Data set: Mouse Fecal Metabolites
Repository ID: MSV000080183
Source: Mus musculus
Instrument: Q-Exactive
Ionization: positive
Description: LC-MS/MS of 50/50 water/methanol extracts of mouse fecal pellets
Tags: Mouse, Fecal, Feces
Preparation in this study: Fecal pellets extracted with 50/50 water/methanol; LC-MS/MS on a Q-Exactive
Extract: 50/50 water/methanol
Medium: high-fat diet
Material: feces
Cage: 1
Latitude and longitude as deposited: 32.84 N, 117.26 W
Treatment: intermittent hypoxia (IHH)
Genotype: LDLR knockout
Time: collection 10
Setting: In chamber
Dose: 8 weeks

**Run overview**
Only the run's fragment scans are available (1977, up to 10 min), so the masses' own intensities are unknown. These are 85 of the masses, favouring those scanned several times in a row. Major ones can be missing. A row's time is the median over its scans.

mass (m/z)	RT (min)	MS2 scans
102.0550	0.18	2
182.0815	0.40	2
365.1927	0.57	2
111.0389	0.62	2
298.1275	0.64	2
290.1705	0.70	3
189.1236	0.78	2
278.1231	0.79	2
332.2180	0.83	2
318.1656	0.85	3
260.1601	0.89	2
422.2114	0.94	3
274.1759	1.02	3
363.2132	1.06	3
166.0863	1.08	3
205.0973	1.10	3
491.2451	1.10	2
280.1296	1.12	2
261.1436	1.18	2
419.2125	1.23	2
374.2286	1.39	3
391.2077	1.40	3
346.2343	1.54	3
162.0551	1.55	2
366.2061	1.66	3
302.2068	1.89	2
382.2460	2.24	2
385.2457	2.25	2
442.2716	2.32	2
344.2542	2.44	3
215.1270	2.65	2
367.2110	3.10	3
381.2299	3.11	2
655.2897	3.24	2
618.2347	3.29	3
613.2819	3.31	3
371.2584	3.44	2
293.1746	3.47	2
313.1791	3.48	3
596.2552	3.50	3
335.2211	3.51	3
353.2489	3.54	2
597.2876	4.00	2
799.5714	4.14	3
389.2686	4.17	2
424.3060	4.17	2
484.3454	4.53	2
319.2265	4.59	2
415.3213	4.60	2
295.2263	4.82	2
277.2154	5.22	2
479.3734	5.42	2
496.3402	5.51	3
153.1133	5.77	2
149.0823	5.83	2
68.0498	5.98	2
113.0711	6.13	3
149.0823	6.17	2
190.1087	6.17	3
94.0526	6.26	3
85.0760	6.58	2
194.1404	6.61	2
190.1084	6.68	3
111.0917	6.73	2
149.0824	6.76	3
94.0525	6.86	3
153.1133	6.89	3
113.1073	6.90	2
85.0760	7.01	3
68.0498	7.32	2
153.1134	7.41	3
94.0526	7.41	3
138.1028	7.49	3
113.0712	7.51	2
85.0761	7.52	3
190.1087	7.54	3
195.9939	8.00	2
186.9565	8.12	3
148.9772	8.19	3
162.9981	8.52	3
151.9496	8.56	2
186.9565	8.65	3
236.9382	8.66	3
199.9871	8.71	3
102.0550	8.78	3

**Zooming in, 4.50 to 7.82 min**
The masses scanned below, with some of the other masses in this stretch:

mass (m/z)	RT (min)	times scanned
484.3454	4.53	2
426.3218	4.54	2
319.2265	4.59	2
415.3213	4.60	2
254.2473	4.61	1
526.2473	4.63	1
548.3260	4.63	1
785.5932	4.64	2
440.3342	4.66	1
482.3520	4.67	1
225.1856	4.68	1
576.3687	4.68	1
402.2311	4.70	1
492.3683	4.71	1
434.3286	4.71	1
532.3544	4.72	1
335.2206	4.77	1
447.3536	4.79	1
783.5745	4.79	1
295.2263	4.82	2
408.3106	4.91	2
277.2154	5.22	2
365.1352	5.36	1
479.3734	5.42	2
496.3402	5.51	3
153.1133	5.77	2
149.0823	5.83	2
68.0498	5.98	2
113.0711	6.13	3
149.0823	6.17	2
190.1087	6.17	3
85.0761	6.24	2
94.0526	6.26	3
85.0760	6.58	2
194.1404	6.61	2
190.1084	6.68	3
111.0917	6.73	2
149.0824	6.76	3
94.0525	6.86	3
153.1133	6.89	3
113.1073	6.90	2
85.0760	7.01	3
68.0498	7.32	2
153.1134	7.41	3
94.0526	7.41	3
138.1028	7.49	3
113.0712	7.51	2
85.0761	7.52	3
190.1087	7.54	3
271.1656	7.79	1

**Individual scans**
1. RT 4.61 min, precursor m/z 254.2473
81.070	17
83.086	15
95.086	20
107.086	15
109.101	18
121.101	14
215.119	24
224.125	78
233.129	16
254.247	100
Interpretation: Tentative composition C16H32NO+. Confidence 0.78.
Assigned peaks:
m/z 81.070 C6H9+
m/z 83.086 C6H11+
m/z 95.086 C7H11+
m/z 107.086 C8H11+
m/z 109.101 C8H13+
m/z 121.101 C9H13+
m/z 254.247 precursor

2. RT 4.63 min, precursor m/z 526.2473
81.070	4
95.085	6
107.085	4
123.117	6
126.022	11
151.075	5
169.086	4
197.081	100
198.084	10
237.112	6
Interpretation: Fragments with one fitting formula: 123.117 C9H15+, 95.085 C7H11+. No confident formula. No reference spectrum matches.

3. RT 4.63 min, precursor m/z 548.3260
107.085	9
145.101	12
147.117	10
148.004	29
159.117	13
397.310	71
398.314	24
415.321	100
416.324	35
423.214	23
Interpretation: Ion formula C27H50NO8S+; adduct and structure open. This scan alone may not settle the call.

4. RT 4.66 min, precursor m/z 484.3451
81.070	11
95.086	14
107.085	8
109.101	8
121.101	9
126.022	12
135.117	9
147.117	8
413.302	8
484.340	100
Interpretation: Fragments with one fitting formula: 147.117 C11H15+, 135.117 C10H15+, 121.101 C9H13+, 109.101 C8H13+, 107.085 C8H11+, 95.086 C7H11+, 81.070 C6H9+. Ranked ion formulas (unconfirmed): C27H50NO4S+ 0.23. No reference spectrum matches.

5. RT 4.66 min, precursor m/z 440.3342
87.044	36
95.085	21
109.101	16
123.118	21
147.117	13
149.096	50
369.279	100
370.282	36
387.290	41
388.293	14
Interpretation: Likely formula C25H42O5 ([M+NH4]+, ion C25H46NO5+). Confidence 0.97.
Ranked candidates for C25H42O5 [M+NH4]+:
CC(CC(C)C1CCC2C3C(O)CC4CC(O)CCC4(C)C3CC(O)C12C)C(=O)O: 0.06
CCC1C(O)C2C3CCC(C(C)CC(=O)O)C3(C)CC(O)C2C2(C)CCC(O)CC12: 0.04
7-Methyl-cholic acid, CC(CCC(=O)O)C1CCC2C3C(CC(O)C12C)C1(C)CCC(O)CC1CC3(C)O: 0.03
something else: 0.87
Assigned peaks:
m/z 87.044 C4H7O2+
m/z 95.085 C7H11+
m/z 109.101 C8H13+
m/z 147.117 C11H15+
m/z 149.096 C10H13O+
m/z 369.279 C25H37O2+
m/z 387.290 C25H39O3+

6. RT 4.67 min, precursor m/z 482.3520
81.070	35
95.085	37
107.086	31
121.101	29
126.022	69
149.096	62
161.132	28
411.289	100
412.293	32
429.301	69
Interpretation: Fragments with one fitting formula: 161.132 C12H17+, 149.096 C10H13O+, 121.101 C9H13+, 107.086 C8H11+, 95.085 C7H11+, 81.070 C6H9+. No confident formula. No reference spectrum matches.

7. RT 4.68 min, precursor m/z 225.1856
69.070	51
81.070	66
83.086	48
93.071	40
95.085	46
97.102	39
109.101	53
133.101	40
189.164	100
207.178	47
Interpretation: Ion formula C14H25O2+; adduct and structure open. This scan alone may not settle the call. Confidence 0.98.
Assigned peaks:
m/z 69.070 C5H9+
m/z 81.070 C6H9+
m/z 83.086 C6H11+
m/z 93.071 C7H9+
m/z 95.085 C7H11+
m/z 97.102 C7H13+
m/z 109.101 C8H13+
m/z 189.164 C14H21+

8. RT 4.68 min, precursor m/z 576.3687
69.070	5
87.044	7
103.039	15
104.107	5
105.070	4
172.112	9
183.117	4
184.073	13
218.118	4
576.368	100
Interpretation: Fragments with one fitting formula: 172.112 C12H14N+, 105.070 C8H9+, 104.107 C5H14NO+, 103.039 C4H7O3+, 87.044 C4H7O2+, 69.070 C5H9+. Possible markers: 104.107 (choline). No confident formula. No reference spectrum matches.

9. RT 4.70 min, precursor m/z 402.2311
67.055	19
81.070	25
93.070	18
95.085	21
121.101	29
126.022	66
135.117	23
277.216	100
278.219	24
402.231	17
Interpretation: Tentatively the lipid FA 18:3;O amide of taurine (C20H35NO5S, [M+H]+). Confidence 0.62.
Assigned peaks:
m/z 67.055 C5H7+
m/z 81.070 C6H9+
m/z 93.070 C7H9+
m/z 95.085 C7H11+
m/z 121.101 C9H13+
m/z 126.022 C2H8NO3S+
m/z 135.117 C10H15+
m/z 277.216 C18H29O2+
m/z 402.231 precursor

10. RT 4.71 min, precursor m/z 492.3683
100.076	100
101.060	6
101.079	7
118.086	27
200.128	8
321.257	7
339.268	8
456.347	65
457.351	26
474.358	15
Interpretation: Likely Val-DCA, CC(C)C(NC(=O)CCC(C)C1CCC2C3CCC4CC(O)CCC4(C)C3CC(O)C12C)C(=O)O or a close isomer (C29H49NO5, [M+H]+). Confidence 0.72.
Assigned peaks:
m/z 100.076 C5H10NO+
m/z 101.060 C5H9O2+
m/z 118.086 C5H12NO2+
m/z 200.128 C10H18NO3+
m/z 456.347 C29H46NO3+
m/z 474.358 C29H48NO4+

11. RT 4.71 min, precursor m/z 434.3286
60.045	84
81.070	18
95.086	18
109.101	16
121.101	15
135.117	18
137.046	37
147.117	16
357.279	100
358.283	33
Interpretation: Ion formula C26H44NO4+; adduct and structure open. This scan alone may not settle the call. Confidence 0.92.
Assigned peaks:
m/z 81.070 C6H9+
m/z 95.086 C7H11+
m/z 109.101 C8H13+
m/z 121.101 C9H13+
m/z 135.117 C10H15+
m/z 147.117 C11H15+
m/z 357.279 C24H37O2+

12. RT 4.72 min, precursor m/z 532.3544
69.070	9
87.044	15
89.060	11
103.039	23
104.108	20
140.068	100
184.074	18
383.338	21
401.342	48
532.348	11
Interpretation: Fragments with one fitting formula: 103.039 C4H7O3+, 89.060 C4H9O2+, 87.044 C4H7O2+, 69.070 C5H9+. No confident formula. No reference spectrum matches.

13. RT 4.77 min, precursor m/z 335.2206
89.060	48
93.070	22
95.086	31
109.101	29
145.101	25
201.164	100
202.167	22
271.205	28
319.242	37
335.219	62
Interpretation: Precursor loses CH2O2 + H2O to 271.205. Fragments with one fitting formula: 145.101 C11H13+, 109.101 C8H13+, 95.086 C7H11+, 93.070 C7H9+, 89.060 C4H9O2+. Possible markers: 89.060 (polyethylene glycol unit). No confident formula. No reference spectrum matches.

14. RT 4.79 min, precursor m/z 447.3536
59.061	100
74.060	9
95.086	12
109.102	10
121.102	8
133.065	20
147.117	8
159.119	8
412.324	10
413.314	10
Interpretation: Fragments with one fitting formula: 147.117 C11H15+, 121.102 C9H13+, 109.102 C8H13+, 95.086 C7H11+, 74.060 C3H8NO+, 59.061 C2H7N2+. No confident formula. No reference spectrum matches.

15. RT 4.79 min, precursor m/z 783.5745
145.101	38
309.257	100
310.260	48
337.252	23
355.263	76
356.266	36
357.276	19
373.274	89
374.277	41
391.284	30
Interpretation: Tentative composition C48H79O8+. This scan alone may not settle the call. Confidence 0.79.
Assigned peaks:
m/z 145.101 C11H13+
m/z 309.257 C23H33+
m/z 337.252 C24H33O+
m/z 355.263 C24H35O2+
m/z 373.274 C24H37O3+
m/z 391.284 C24H39O4+

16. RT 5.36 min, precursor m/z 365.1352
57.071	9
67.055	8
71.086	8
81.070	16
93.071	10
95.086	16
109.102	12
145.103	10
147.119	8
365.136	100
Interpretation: Likely formula C20H22O5 ([M+Na]+, ion C20H22NaO5+). Confidence 0.74.
Assigned peaks:
m/z 57.071 C4H9+
m/z 67.055 C5H7+
m/z 71.086 C5H11+
m/z 81.070 C6H9+
m/z 93.071 C7H9+
m/z 95.086 C7H11+
m/z 365.136 precursor

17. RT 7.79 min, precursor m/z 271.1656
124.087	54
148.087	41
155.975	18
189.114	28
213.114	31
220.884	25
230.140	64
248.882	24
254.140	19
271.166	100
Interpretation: Tentative composition C14H19N6+. This ion alone may not settle the call.

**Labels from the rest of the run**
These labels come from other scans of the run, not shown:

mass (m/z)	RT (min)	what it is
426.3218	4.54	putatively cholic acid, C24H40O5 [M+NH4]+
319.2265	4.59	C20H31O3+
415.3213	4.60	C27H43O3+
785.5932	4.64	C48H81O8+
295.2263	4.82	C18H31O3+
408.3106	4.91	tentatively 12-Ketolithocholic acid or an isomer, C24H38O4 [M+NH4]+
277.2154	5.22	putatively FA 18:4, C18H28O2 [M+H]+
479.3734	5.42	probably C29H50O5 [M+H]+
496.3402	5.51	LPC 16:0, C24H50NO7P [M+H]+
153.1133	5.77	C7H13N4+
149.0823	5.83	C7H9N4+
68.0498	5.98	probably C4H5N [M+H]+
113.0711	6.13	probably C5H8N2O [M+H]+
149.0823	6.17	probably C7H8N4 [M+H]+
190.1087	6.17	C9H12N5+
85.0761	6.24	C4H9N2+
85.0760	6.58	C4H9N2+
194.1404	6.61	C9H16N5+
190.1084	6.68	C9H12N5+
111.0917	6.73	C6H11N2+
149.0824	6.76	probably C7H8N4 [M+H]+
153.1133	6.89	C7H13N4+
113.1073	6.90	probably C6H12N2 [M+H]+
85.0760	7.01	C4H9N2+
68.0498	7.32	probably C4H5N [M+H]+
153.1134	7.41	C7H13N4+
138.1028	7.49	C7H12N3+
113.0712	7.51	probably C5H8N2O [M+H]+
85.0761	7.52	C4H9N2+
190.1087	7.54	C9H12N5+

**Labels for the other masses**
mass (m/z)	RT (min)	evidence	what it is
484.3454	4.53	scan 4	no label
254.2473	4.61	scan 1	tentatively C16H32NO+
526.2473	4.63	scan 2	no label
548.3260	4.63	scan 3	probably C27H50NO8S+
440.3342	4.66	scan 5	probably C25H42O5 [M+NH4]+
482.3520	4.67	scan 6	no label
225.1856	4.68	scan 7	probably C14H25O2+
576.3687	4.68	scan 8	no label
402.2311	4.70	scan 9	tentatively FA 18:3;O amide of taurine, C20H35NO5S [M+H]+
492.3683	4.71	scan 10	likely Val-DCA or an isomer, C29H49NO5 [M+H]+
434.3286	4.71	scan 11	probably C26H44NO4+
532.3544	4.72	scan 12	no label
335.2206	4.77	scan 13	no label
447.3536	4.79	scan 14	no label
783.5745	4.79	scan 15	tentatively C48H79O8+
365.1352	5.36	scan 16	probably C20H22O5 [M+Na]+
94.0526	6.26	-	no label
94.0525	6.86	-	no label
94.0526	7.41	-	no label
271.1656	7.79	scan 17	tentatively C14H19N6+